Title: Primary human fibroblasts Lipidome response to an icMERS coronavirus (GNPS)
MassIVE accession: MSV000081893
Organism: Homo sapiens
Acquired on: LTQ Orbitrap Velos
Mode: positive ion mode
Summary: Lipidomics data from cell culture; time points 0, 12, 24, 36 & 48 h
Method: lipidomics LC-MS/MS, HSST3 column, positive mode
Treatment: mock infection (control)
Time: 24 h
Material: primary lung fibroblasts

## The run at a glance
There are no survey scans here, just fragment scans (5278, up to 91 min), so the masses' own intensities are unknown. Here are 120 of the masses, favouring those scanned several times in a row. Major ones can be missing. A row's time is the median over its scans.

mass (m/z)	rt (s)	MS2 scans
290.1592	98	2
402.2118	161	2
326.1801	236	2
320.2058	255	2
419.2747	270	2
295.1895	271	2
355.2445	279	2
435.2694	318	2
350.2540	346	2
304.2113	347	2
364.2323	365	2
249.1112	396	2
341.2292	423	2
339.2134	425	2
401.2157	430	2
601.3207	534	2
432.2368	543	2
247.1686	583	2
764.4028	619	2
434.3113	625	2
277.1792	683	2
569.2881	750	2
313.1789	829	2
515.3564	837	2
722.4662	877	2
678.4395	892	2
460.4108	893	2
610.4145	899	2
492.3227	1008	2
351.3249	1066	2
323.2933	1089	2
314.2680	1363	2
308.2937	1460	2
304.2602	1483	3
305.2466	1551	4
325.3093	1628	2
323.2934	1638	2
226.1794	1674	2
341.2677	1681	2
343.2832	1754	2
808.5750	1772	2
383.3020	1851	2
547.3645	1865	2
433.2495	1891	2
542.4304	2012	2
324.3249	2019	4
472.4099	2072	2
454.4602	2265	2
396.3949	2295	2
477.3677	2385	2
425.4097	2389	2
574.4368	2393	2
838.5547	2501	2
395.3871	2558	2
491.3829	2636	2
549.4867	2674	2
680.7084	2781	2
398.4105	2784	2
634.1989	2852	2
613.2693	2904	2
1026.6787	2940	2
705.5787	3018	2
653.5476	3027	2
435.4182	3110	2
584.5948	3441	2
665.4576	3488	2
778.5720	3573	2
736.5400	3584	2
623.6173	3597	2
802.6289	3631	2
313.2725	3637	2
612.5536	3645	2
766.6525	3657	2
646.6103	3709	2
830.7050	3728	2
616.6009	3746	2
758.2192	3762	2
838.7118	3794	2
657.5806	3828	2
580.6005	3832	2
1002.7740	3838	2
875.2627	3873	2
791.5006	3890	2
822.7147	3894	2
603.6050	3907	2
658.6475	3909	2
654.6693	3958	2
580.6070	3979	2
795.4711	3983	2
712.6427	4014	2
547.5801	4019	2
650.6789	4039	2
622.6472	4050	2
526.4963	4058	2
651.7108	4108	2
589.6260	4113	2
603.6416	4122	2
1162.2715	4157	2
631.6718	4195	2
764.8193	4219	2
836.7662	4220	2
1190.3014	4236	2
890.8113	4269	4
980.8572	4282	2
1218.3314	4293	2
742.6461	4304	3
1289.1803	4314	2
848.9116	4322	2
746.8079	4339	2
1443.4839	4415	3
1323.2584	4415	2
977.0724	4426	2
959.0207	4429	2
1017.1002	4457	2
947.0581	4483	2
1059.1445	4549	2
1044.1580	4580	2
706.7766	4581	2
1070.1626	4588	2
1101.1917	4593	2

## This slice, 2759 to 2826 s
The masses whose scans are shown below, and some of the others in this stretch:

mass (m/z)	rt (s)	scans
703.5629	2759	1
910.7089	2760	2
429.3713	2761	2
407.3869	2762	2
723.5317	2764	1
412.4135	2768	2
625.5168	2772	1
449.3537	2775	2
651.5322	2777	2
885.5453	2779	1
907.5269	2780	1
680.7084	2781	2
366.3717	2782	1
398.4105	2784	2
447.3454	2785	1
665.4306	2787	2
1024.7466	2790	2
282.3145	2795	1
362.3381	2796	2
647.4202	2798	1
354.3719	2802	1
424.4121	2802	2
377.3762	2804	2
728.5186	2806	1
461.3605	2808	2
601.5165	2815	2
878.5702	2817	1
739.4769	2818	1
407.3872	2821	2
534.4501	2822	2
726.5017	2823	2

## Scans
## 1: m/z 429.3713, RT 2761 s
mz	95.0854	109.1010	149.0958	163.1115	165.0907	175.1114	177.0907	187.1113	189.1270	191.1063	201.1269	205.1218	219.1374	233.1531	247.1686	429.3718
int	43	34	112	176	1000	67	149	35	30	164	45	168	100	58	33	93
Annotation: Ion formula C29H49O2+; adduct and structure open. Likely class: Prenol lipids.
Fragment ions: 95.0854 C7H11+; 149.0958 C10H13O+; 163.1115 C11H15O+; 165.0907 C10H13O2+; 175.1114 C12H15O+; 177.0907 C11H13O2+; 191.1063 C12H15O2+; 201.1269 C14H17O+; 205.1218 C13H17O2+; 219.1374 C14H19O2+; 233.1531 C15H21O2+ (C14H28 lost); 429.3718 C29H49O2+ (precursor)

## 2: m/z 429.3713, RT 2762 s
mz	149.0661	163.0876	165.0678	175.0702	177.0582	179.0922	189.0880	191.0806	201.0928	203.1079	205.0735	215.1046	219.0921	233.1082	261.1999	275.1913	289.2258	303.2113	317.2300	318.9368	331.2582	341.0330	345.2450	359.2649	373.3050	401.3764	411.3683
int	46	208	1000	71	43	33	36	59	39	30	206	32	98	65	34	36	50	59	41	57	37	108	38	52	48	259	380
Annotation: Best ion formula, uncertain: C27H50NaO2+. Another ion of the same compound would help confirm this.

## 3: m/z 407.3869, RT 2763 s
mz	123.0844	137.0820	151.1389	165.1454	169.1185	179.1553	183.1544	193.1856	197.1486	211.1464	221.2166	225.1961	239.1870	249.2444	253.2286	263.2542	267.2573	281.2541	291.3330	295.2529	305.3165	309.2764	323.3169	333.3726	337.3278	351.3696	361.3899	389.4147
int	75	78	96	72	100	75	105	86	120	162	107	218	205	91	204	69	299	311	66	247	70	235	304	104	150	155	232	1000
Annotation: Ion formula C27H51O2+; adduct and structure open. This scan alone may not settle the call. Much of the strong signal is not assigned to this ion.

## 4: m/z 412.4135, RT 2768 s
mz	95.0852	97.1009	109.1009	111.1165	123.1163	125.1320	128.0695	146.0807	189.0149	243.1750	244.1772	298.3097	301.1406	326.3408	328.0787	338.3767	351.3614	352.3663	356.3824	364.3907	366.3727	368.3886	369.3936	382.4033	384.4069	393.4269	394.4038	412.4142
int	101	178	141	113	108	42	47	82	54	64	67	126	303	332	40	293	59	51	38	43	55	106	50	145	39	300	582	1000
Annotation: Best ion formula, uncertain: C26H54NO2+. Another ion of the same compound would help confirm this.
Fragment ions: 95.0852 C7H11+; 97.1009 C7H13+; 109.1009 C8H13+; 111.1165 C8H15+; 123.1163 C9H15+; 125.1320 C9H17+; 298.3097 C19H40NO+ (C7H14O lost); 326.3408 C21H44NO+ (C5H10O lost); 338.3767 C23H48N+ (C3H6O2 lost); 351.3614 C24H47O+ (C2H7NO lost); 366.3727 C24H48NO+ (C2H6O lost); 368.3886 C24H50NO+ (C2H4O lost); 382.4033 C25H52NO+ (CH2O lost); 394.4038 C26H52NO+ (H2O lost); 412.4142 C26H54NO2+ (precursor)

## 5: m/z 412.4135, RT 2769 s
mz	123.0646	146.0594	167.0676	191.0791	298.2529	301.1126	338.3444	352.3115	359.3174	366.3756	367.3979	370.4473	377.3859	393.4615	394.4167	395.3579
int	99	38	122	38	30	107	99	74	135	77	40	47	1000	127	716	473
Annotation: Best ion formula, uncertain: C26H54NO2+. Much of the strong signal is not assigned to this ion.

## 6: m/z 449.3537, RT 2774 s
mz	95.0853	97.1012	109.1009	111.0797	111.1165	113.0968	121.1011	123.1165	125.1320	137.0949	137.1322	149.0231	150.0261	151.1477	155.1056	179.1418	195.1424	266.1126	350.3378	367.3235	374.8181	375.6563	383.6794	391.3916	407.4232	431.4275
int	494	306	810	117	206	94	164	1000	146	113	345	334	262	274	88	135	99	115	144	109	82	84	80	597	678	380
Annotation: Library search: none. Formula: undetermined. By mass alone: 151.1477 C11H19+, 137.1322 C10H17+, 125.1320 C9H17+, 123.1165 C9H15+, 121.1011 C9H13+, 111.1165 C8H15+, 109.1009 C8H13+, 97.1012 C7H13+, 95.0853 C7H11+.

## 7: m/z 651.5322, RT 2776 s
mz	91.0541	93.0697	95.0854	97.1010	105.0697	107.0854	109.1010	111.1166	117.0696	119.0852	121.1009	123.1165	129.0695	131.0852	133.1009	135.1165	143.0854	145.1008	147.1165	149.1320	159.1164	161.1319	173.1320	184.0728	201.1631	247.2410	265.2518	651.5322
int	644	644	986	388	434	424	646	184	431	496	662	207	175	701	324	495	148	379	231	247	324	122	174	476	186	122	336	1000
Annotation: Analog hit: DG 36:6 | [M+H-H2O]+ | delta +56.0626 | +C4H8. That gives C43H71O4+. The formula is firmer than the structure.
Fragment ions: 91.0541 C7H7+; 93.0697 C7H9+; 95.0854 C7H11+; 97.1010 C7H13+; 105.0697 C8H9+; 107.0854 C8H11+; 109.1010 C8H13+; 111.1166 C8H15+; 117.0696 C9H9+; 119.0852 C9H11+; 121.1009 C9H13+; 123.1165 C9H15+; 131.0852 C10H11+; 133.1009 C10H13+; 135.1165 C10H15+; 143.0854 C11H11+; 145.1008 C11H13+; 147.1165 C11H15+; 149.1320 C11H17+; 159.1164 C12H15+; 161.1319 C12H17+; 173.1320 C13H17+; 201.1631 C15H21+; 651.5322 C43H71O4+ (precursor)

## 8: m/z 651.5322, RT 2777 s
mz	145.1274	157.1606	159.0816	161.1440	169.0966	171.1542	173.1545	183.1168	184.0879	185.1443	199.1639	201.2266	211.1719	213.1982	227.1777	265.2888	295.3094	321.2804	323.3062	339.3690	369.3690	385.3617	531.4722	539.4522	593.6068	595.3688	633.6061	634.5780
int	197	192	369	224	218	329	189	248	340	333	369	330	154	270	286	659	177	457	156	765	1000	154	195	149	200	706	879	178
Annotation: Ion formula C43H71O4+; adduct and structure open. This scan alone may not settle the call. Much of the strong signal is not assigned to this ion.

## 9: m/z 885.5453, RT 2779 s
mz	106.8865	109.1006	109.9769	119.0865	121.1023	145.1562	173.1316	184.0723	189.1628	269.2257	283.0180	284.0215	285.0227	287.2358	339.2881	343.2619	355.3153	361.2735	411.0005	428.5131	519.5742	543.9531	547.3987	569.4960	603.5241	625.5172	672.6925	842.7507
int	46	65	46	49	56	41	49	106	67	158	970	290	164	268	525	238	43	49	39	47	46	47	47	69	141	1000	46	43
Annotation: Best ion formula, uncertain: C47H82O13P+.
Fragment ions: 109.1006 C8H13+; 173.1316 C13H17+; 189.1628 C14H21+; 269.2257 C20H29+; 287.2358 C20H31O+; 339.2881 C21H39O3+; 343.2619 C23H35O2+; 361.2735 C23H37O3+; 547.3987 C33H55O6+

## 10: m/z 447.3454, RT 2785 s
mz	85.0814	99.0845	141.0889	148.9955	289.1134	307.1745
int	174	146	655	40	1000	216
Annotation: Best ion formula, uncertain: C28H47O4+. Much of the strong signal is not assigned to this ion.

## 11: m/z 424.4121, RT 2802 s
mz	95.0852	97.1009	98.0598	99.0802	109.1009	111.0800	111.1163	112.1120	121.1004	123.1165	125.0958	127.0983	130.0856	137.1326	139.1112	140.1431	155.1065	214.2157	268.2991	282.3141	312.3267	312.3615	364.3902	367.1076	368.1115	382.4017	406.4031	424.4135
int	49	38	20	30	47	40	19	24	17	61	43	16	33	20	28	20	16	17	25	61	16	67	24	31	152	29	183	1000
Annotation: Best ion formula, uncertain: C27H54NO2+. Another ion of the same compound would help confirm this.
Fragment ions: 95.0852 C7H11+; 97.1009 C7H13+; 99.0802 C6H11O+; 109.1009 C8H13+; 111.0800 C7H11O+; 111.1163 C8H15+; 121.1004 C9H13+; 123.1165 C9H15+; 125.0958 C8H13O+; 137.1326 C10H17+; 139.1112 C9H15O+; 155.1065 C9H15O2+; 214.2157 C13H28NO+; 268.2991 C18H38N+ (C9H16O2 lost); 282.3141 C19H40N+ (C8H14O2 lost); 312.3267 C20H42NO+ (C7H12O lost); 312.3615 C21H46N+ (C6H8O2 lost); 382.4017 C25H52NO+ (C2H2O lost); 406.4031 C27H52NO+ (H2O lost); 424.4135 C27H54NO2+ (precursor)

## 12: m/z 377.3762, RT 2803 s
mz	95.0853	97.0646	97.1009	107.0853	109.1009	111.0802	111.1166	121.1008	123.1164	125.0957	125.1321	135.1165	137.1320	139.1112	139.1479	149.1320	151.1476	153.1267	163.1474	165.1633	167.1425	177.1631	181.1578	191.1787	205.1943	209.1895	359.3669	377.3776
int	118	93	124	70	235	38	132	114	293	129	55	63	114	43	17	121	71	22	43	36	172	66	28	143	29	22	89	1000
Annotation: Best ion formula, uncertain: C26H49O+.
Fragment ions: 95.0853 C7H11+; 97.0646 C6H9O+; 97.1009 C7H13+; 107.0853 C8H11+; 109.1009 C8H13+; 111.0802 C7H11O+; 111.1166 C8H15+; 121.1008 C9H13+; 123.1164 C9H15+; 125.0957 C8H13O+; 125.1321 C9H17+; 135.1165 C10H15+; 137.1320 C10H17+; 139.1112 C9H15O+; 139.1479 C10H19+; 149.1320 C11H17+; 151.1476 C11H19+; 153.1267 C10H17O+; 163.1474 C12H19+; 165.1633 C12H21+; 167.1425 C11H19O+; 177.1631 C13H21+; 181.1578 C12H21O+ (C14H28 lost); 191.1787 C14H23+ (C12H26O lost); 205.1943 C15H25+ (C11H24O lost); 209.1895 C14H25O+ (C12H24 lost); 359.3669 C26H47+ (H2O lost); 377.3776 C26H49O+ (precursor)

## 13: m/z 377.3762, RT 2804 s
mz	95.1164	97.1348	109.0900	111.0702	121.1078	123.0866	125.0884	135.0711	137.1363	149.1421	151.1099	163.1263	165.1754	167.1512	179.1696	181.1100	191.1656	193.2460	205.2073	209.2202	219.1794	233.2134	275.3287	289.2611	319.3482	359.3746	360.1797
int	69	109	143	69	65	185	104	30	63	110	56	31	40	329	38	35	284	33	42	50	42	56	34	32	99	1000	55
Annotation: Best ion formula, uncertain: C26H49O+. This scan alone may not settle the call. Much of the strong signal is not assigned to this ion.

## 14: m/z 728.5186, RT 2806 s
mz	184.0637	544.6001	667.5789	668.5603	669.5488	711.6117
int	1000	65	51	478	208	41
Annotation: Best ion formula, uncertain: C40H75NO8P+.

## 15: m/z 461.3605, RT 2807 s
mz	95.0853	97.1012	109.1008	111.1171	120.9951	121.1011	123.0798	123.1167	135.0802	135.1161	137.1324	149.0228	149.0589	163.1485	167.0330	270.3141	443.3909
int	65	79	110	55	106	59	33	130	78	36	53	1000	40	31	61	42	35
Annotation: C29H49O4+; most likely C29H48O4 as [M+H]+. No structure assigned. This scan alone may not settle the call.
Fragment ions: 95.0853 C7H11+; 97.1012 C7H13+; 109.1008 C8H13+; 111.1171 C8H15+; 121.1011 C9H13+; 123.1167 C9H15+; 135.0802 C9H11O+; 137.1324 C10H17+; 149.0228 C8H5O3+; 167.0330 C8H7O4+
Structure candidates for C29H48O4 [M+H]+, most likely first: 15% 1-O-decyl 2-O-undecyl benzene-1,2-dicarboxylate, CCCCCCCCCCCOC(=O)c1ccccc1C(=O)OCCCCCCCCCC; 7% 1-O-decyl 2-O-(9-methyldecyl) benzene-1,2-dicarboxylate, CCCCCCCCCCOC(=O)c1ccccc1C(=O)OCCCCCCCCC(C)C; 3% 2-O-(8-methylnonyl) 1-O-undecyl benzene-1,2-dicarboxylate, CCCCCCCCCCCOC(=O)c1ccccc1C(=O)OCCCCCCCC(C)C; 75% something else

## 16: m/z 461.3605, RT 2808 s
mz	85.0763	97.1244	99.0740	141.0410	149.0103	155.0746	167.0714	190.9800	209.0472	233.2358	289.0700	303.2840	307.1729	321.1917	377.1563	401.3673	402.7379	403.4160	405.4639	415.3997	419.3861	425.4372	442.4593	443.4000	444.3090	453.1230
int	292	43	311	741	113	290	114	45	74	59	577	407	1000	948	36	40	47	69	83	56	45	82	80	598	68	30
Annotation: Ion formula C29H49O4+; adduct and structure open. This scan alone may not settle the call. Much of the strong signal is not assigned to this ion.

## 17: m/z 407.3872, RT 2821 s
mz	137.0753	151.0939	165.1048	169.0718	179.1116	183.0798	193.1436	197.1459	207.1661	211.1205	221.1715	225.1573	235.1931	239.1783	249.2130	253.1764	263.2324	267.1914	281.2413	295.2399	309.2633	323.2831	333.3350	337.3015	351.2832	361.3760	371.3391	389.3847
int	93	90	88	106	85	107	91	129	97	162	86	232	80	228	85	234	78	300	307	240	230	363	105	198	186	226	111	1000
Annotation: Ion formula C27H51O2+; adduct and structure open. This scan alone may not settle the call. Much of the strong signal is not assigned to this ion.

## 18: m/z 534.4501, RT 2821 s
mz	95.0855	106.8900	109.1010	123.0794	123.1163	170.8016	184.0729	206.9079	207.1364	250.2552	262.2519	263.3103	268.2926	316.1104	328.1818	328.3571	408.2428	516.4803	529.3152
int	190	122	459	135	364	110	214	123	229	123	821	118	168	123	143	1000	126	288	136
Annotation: Best ion formula, uncertain: C33H60NO4+.
Fragment ions: 95.0855 C7H11+; 109.1010 C8H13+; 123.0794 C8H11O+; 123.1163 C9H15+; 207.1364 C13H19O2+; 262.2519 C18H32N+; 328.3571 C21H46NO+

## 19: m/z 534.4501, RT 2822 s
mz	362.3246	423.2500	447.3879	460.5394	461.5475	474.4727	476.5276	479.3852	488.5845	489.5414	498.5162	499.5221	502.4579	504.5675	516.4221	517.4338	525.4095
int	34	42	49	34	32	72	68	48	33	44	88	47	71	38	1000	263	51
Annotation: Best ion formula, uncertain: C33H60NO4+. This scan alone may not settle the call.

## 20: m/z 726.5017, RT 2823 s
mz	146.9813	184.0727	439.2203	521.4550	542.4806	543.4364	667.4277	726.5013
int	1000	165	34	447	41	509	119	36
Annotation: C38H74NNaO8P+; most likely C38H74NO8P as [M+Na]+. No structure assigned.
Fragment ions: 146.9813 C2H5NaO4P+; 543.4364 C33H60NaO4+ (C5H14NO4P lost); 667.4277 C35H65NaO8P+ (C3H9N lost); 726.5013 C38H74NNaO8P+ (precursor)

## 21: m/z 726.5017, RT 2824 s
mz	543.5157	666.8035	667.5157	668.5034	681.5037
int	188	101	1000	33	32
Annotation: Best ion formula, uncertain: C38H74NNaO8P+. This scan alone may not settle the call.

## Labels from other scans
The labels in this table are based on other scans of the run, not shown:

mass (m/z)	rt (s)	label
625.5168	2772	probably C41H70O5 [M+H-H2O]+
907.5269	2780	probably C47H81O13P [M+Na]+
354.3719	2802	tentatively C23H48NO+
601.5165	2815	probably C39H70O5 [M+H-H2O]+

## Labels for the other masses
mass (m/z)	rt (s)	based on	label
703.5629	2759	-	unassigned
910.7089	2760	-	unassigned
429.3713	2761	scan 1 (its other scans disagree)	C29H49O2+
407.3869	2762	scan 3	probably C27H51O2+ (the spectrum may be mixed)
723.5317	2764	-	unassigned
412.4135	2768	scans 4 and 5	tentatively C26H54NO2+
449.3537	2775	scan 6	unassigned
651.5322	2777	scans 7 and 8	C43H71O4+
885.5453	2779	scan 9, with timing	probably [M+H]+ of the molecule that gives 907.5269 (C47H81O13P)
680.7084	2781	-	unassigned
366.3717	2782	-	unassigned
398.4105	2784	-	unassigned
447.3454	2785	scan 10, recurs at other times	tentatively C28H47O4+ (the spectrum may be mixed) (perhaps background, or a peak's tail)
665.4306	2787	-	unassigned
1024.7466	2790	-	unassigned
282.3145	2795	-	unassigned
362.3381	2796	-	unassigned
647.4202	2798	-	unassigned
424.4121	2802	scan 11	tentatively C27H54NO2+
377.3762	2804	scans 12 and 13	tentatively C26H49O+
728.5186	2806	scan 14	tentatively C40H75NO8P+
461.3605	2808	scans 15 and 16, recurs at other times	probably C29H48O4 [M+H]+ (perhaps background, or a peak's tail)
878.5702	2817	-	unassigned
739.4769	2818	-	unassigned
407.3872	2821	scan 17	probably C27H51O2+ (the spectrum may be mixed)
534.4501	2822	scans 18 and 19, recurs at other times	tentatively C33H60NO4+ (perhaps background, or a peak's tail)
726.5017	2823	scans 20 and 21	probably C38H74NO8P [M+Na]+

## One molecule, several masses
- At 2780 s, 2 masses probably come from one molecule, C47H81O13P: 907.5269 [M+Na]+ and 885.5453 [M+H]+.